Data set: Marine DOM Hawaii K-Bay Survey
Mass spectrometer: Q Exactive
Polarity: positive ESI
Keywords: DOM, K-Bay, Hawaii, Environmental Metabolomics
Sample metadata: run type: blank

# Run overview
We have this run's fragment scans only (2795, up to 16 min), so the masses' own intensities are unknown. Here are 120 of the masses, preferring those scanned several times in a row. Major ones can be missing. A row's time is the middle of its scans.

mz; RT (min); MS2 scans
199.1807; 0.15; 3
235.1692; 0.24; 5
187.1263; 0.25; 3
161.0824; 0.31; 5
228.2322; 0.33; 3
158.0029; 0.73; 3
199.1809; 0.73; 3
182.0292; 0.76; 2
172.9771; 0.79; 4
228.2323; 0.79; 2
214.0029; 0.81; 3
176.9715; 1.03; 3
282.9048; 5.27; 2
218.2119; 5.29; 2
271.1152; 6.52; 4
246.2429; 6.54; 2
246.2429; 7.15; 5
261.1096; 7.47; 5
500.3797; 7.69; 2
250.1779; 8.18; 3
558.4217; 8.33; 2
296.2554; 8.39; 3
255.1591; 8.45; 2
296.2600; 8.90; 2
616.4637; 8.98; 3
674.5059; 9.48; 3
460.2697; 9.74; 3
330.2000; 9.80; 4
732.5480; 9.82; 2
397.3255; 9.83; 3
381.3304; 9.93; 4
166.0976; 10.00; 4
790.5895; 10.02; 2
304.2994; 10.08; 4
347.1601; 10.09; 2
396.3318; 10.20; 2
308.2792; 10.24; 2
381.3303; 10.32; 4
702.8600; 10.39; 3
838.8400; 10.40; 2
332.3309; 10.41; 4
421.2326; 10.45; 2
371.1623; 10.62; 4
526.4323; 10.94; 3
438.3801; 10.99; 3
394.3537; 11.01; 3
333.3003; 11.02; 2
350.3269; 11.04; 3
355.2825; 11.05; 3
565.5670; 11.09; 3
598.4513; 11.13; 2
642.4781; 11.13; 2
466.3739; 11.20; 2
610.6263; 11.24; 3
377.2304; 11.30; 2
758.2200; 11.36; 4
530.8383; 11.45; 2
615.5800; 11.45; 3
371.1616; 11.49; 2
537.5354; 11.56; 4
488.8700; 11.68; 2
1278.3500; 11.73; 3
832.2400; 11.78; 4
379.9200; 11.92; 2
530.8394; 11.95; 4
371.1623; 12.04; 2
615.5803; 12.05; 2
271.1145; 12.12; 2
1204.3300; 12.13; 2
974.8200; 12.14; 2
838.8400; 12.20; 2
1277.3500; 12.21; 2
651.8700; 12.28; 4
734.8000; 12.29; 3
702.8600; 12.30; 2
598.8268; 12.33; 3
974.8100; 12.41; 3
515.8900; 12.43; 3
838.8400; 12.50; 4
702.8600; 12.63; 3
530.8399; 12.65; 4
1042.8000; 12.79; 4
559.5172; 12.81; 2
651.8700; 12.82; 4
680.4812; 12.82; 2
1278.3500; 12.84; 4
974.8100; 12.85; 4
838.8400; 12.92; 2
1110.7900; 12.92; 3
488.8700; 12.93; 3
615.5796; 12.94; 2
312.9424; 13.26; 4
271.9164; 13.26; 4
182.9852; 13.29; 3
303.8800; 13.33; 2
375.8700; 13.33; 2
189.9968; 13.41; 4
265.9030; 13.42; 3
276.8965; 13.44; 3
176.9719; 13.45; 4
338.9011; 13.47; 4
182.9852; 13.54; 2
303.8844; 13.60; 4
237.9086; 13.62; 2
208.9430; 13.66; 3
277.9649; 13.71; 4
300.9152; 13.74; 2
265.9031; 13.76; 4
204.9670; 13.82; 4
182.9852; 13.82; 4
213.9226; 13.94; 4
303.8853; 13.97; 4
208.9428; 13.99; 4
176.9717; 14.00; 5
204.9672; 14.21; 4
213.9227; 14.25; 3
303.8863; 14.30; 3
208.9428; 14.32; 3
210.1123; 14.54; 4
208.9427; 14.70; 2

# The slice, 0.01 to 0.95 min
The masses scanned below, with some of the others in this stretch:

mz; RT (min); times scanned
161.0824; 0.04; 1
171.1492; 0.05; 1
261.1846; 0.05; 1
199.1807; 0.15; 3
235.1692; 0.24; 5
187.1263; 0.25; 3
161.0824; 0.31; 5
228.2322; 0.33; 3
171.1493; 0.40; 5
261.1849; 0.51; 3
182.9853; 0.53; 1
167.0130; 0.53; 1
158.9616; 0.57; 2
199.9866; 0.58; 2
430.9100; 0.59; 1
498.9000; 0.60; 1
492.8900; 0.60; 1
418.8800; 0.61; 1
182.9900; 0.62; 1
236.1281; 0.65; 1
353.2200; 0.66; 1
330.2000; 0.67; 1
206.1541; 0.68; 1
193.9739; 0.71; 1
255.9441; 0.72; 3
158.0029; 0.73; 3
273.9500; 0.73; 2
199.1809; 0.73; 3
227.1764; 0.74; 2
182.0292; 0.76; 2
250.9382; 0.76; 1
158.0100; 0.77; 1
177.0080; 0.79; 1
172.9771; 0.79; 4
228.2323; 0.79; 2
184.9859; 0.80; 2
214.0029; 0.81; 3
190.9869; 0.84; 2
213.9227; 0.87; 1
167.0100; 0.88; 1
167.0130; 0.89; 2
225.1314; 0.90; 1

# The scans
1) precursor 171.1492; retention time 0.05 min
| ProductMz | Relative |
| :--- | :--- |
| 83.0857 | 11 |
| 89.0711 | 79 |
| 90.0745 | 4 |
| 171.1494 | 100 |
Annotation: Ion C9H19N2O+, likely [M+H]+ of C9H18N2O; structure open.
Possible structures for C9H18N2O [M+H]+ (probability):
3-Cyclohexyl-1,1-dimethylurea, CN(C)C(=O)NC1CCCCC1 24%
1-Cyclohexyl-3-ethylurea, CCNC(=O)NC1CCCCC1 5%
other 71%
Peak assignments:
83.0857: C6H11+ (loss of C3H8N2O)
89.0711: C3H9N2O+ (loss of C6H10)
171.1494: C9H19N2O+ precursor

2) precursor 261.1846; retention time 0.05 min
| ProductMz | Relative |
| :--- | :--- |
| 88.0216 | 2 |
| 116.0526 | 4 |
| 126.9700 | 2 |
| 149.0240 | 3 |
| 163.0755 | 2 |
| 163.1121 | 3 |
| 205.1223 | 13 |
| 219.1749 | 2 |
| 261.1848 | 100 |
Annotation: Ion C17H25O2+, likely [M+H]+ of C17H24O2; structure open. This scan alone may not settle the call.
Peak assignments:
163.0755: C10H11O2+ (loss of C7H14)
163.1121: C11H15O+ (loss of C6H10O)
205.1223: C13H17O2+ (loss of C4H8)
219.1749: C15H23O+ (loss of C2H2O)
261.1848: C17H25O2+ precursor

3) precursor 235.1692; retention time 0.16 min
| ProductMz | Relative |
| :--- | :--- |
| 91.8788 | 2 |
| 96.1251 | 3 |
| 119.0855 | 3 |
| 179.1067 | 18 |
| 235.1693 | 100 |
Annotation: Ion C15H23O2+, likely [M+H]+ of C15H22O2; structure open.
Possible structures for C15H22O2 [M+H]+ (probability):
6-methoxy-2,2,4,4,7-pentamethyl-3H-chromene, COc1cc2c(cc1C)OC(C)(C)CC2(C)C 10%
other 90%
Peak assignments:
119.0855: C9H11+
179.1067: C11H15O2+ (loss of C4H8)
235.1693: C15H23O2+ precursor

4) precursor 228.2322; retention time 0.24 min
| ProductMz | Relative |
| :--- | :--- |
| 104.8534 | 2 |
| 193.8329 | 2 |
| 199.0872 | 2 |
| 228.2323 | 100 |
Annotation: Tentative composition C14H30NO+.

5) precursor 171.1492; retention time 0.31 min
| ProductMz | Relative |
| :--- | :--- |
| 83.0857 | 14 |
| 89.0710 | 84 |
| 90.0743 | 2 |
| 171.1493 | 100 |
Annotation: Ion C9H19N2O+, likely [M+H]+ of C9H18N2O; structure open.
Possible structures for C9H18N2O [M+H]+ (probability):
3-Cyclohexyl-1,1-dimethylurea, CN(C)C(=O)NC1CCCCC1 25%
1-Cyclohexyl-3-ethylurea, CCNC(=O)NC1CCCCC1 5%
other 70%
Peak assignments:
83.0857: C6H11+ (loss of C3H8N2O)
89.0710: C3H9N2O+ (loss of C6H10)
171.1493: C9H19N2O+ precursor

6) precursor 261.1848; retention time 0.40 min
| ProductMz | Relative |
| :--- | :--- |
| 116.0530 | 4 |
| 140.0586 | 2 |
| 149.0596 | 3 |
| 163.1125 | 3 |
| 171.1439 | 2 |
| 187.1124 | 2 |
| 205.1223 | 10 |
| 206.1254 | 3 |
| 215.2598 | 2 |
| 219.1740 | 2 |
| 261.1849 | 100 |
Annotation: Tentative composition C17H25O2+.
Peak assignments:
149.0596: C9H9O2+
163.1125: C11H15O+ (loss of C6H10O)
187.1124: C13H15O+ (loss of C4H10O)
205.1223: C13H17O2+ (loss of C4H8)
219.1740: C15H23O+ (loss of C2H2O)
261.1849: C17H25O2+ precursor

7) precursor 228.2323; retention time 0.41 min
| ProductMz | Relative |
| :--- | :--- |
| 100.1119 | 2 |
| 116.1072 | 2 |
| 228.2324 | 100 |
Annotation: Composition C14H30NO+; not identified further. This scan alone may not settle the call.
Peak assignments:
100.1119: C6H14N+
116.1072: C6H14NO+
228.2324: C14H30NO+ precursor

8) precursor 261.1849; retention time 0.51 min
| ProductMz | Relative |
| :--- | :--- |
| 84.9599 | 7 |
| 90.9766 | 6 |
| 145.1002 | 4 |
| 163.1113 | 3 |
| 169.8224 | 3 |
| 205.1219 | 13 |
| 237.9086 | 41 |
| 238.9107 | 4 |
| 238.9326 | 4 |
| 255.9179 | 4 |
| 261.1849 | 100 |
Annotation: Likely inorganic or metal-containing ion.

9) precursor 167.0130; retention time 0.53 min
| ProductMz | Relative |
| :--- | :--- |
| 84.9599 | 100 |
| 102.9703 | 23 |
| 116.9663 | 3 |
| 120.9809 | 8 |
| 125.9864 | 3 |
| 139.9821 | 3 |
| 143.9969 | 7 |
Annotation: Likely inorganic or metal-containing ion.

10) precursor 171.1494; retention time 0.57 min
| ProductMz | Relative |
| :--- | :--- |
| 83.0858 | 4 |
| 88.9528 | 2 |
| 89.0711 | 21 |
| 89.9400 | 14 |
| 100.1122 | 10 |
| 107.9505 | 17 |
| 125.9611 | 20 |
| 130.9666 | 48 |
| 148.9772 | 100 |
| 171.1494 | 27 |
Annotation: Tentative composition C9H19N2O+. Much of the strong signal is not assigned to this ion.

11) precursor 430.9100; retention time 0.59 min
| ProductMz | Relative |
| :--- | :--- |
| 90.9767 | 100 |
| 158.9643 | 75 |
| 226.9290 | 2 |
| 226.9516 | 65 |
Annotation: Likely salt cluster ion.

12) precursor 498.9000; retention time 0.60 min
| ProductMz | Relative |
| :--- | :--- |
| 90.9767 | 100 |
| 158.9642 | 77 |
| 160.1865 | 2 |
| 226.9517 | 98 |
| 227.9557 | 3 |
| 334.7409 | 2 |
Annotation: Likely salt cluster ion.

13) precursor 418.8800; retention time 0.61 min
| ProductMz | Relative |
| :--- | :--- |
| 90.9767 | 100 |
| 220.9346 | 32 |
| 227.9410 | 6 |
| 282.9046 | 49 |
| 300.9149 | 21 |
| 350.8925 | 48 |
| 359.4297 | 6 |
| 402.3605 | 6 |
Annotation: Likely inorganic or metal-containing ion.

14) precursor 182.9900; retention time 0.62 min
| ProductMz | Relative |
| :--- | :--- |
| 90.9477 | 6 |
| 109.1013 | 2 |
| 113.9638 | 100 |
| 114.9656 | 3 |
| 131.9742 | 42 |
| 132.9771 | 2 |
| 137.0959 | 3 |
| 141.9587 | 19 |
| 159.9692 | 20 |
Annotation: Likely inorganic or metal-containing ion.

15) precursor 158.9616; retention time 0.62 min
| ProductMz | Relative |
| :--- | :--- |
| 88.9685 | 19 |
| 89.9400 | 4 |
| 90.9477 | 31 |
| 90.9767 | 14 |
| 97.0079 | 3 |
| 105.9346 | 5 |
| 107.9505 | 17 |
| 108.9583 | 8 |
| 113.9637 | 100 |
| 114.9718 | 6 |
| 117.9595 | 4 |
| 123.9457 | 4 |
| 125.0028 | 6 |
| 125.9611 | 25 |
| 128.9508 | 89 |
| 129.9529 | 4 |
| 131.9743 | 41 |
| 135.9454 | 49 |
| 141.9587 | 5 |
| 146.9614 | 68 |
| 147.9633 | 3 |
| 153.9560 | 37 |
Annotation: Likely salt cluster ion.

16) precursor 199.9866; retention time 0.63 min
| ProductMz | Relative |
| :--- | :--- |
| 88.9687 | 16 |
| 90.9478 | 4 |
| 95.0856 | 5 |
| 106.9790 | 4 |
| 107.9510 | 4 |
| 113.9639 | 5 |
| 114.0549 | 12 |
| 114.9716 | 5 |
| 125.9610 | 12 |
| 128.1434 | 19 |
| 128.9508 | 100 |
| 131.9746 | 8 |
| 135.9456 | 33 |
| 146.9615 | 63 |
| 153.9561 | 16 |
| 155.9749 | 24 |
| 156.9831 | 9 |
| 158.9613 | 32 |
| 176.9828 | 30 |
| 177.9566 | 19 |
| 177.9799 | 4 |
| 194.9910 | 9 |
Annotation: Likely inorganic or metal-containing ion.

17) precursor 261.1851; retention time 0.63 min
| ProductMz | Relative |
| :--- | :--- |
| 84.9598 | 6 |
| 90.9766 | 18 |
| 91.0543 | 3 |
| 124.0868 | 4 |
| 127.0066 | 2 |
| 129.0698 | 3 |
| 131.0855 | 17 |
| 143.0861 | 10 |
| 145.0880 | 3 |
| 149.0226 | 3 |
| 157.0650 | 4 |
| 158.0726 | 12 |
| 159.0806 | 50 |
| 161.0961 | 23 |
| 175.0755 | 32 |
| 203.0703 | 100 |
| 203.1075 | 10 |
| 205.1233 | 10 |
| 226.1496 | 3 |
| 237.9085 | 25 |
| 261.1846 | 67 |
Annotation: Tentative composition C17H25O2+. This scan alone may not settle the call.
Peak assignments:
131.0855: C10H11+
143.0861: C11H11+
158.0726: C11H10O+•
159.0806: C11H11O+
161.0961: C11H13O+
175.0755: C11H11O2+ (loss of C6H14)
203.1075: C13H15O2+ (loss of C4H10)
205.1233: C13H17O2+ (loss of C4H8)
261.1846: C17H25O2+ precursor

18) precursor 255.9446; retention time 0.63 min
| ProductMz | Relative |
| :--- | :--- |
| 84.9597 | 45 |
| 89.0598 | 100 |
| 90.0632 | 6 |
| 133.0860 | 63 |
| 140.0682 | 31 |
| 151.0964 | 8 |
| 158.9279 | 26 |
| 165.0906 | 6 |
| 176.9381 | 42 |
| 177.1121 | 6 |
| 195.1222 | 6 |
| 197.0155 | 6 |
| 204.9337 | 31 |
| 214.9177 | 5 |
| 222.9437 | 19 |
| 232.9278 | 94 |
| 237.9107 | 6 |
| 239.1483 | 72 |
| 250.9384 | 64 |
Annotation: Likely inorganic or metal-containing ion.

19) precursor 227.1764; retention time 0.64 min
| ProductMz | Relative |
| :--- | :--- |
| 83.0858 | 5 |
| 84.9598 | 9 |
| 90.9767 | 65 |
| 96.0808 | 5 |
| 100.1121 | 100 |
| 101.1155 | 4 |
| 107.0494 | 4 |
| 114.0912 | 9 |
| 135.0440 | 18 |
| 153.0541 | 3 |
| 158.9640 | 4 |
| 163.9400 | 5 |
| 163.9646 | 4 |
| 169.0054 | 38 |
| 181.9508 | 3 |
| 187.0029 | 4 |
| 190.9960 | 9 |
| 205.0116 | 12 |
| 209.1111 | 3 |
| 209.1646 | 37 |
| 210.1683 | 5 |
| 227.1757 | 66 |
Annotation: Tentative composition C12H23N2O2+. This scan alone may not settle the call.
Peak assignments:
83.0858: C6H11+
96.0808: C6H10N+
100.1121: C6H14N+
114.0912: C6H12NO+
209.1646: C12H21N2O+ (loss of H2O)
227.1757: C12H23N2O2+ precursor

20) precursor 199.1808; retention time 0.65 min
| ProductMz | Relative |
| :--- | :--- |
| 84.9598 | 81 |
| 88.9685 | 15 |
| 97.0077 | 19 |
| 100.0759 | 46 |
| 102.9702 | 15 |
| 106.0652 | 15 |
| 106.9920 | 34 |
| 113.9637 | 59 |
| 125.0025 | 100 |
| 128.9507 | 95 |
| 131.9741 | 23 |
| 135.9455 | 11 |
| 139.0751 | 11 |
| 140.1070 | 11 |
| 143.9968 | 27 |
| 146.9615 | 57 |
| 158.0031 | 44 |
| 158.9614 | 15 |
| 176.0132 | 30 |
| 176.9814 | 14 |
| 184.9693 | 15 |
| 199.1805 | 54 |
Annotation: Tentative composition C11H23N2O+. The call may need more than this one scan. Much of the strong signal is not assigned to this ion.

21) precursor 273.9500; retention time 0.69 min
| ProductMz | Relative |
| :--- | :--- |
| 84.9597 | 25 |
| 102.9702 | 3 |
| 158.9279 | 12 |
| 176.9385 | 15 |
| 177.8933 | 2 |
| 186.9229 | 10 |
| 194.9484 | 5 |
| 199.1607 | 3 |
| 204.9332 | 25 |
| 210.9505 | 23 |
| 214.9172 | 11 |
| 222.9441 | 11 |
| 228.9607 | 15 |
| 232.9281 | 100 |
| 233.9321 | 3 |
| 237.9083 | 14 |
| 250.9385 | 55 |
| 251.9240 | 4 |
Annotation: Likely inorganic or metal-containing ion.

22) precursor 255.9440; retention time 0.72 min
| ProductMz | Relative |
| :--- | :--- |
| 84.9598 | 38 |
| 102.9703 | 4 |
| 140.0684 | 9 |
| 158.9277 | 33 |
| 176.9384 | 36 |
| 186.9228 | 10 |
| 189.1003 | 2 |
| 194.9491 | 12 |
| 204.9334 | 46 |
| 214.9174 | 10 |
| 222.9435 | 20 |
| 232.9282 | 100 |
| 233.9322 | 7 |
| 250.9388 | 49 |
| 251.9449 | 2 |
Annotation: Likely inorganic or metal-containing ion.

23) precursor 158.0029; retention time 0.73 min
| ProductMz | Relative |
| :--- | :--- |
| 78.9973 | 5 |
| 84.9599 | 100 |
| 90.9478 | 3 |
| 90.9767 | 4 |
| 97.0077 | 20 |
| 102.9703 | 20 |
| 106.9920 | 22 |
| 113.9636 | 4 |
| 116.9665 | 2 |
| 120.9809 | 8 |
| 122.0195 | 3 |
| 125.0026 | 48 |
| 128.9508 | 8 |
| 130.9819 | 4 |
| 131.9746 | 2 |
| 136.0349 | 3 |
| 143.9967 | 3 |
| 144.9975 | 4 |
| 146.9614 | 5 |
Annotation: Probably not a sample metabolite as such: calcium adduct ion, CaC6H4N3+.

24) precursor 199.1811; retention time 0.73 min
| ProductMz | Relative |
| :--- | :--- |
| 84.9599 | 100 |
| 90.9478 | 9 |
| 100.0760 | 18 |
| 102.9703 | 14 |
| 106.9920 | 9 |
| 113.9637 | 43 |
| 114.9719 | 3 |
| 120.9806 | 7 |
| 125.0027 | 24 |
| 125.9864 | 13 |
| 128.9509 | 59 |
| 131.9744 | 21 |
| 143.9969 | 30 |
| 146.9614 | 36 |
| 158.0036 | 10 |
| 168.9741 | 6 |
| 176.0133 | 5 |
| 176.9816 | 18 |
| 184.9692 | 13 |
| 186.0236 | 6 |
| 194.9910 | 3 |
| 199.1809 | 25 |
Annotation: Tentative composition C11H23N2O+. The call may need more than this one scan. Much of the strong signal is not assigned to this ion.

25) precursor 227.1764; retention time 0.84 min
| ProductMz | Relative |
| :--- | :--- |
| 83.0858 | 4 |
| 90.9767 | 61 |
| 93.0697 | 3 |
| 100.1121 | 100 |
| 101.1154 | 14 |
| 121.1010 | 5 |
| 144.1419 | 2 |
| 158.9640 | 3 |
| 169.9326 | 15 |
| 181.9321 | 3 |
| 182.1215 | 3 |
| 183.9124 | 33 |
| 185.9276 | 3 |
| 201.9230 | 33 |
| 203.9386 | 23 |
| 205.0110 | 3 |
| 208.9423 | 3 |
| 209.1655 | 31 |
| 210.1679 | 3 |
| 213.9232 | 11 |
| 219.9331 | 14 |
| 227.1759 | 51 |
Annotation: Composition C12H23N2O2+; not identified further. This scan alone may not settle the call. Much of the strong signal is not assigned to this ion.

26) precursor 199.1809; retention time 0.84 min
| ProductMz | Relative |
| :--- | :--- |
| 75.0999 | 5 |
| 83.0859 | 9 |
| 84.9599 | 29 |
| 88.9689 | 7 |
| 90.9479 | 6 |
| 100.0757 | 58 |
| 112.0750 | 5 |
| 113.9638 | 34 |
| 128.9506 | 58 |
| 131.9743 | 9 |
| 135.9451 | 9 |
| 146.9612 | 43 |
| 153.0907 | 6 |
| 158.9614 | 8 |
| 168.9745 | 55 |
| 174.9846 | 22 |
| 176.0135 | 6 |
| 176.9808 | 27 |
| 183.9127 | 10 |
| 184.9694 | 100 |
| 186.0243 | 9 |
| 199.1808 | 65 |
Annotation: Tentative composition C11H23N2O+. The call may need more than this one scan. Much of the strong signal is not assigned to this ion.

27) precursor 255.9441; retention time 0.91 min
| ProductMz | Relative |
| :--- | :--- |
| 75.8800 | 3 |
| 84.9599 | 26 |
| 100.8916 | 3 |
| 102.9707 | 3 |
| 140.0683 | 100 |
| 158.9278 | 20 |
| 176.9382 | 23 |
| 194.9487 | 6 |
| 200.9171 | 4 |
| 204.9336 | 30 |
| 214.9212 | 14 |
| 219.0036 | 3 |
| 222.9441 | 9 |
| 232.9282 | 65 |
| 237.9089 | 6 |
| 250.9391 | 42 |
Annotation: Likely inorganic or metal-containing ion.

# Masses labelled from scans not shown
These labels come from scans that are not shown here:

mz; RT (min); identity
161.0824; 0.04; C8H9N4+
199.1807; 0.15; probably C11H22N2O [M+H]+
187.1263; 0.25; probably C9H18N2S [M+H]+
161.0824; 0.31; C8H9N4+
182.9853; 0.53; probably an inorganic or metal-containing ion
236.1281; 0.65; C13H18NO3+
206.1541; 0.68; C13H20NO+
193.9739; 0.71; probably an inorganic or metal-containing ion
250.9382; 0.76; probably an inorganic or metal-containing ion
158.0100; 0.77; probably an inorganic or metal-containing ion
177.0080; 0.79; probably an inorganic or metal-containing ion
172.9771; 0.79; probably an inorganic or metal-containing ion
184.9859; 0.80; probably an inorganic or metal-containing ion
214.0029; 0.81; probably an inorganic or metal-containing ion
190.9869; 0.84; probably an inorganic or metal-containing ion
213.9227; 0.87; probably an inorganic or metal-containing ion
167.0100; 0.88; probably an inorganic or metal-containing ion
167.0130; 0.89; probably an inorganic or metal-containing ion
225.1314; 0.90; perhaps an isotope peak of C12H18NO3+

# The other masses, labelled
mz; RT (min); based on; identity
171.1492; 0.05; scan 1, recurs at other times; probably C9H18N2O [M+H]+ (perhaps background, or a peak's tail)
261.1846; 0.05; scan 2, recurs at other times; probably C17H24O2 [M+H]+ (perhaps background, or a peak's tail)
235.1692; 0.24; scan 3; probably C15H22O2 [M+H]+
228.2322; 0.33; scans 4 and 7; tentatively C14H30NO+
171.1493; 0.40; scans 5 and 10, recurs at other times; probably C9H18N2O [M+H]+ (perhaps background, or a peak's tail)
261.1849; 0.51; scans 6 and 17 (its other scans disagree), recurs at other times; tentatively C17H25O2+ (perhaps background, or a peak's tail)
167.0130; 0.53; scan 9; probably an inorganic or metal-containing ion
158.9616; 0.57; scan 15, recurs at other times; probably a salt cluster ion (perhaps background, or a peak's tail)
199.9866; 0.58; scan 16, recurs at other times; probably an inorganic or metal-containing ion (perhaps background, or a peak's tail)
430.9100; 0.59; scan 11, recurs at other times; probably a salt cluster ion (perhaps background, or a peak's tail)
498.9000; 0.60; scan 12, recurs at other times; probably a salt cluster ion (perhaps background, or a peak's tail)
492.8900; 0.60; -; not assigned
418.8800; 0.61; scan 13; probably an inorganic or metal-containing ion
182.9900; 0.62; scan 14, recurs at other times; probably an inorganic or metal-containing ion (perhaps background, or a peak's tail)
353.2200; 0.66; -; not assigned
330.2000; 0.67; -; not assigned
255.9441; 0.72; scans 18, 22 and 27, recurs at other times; probably an inorganic or metal-containing ion (perhaps background, or a peak's tail)
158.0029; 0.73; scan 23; probably a calcium adduct ion
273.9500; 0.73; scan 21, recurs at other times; probably an inorganic or metal-containing ion (perhaps background, or a peak's tail)
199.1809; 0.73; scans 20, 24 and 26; tentatively C11H23N2O+ (the spectrum may be mixed)
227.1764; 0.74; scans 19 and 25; tentatively C12H23N2O2+
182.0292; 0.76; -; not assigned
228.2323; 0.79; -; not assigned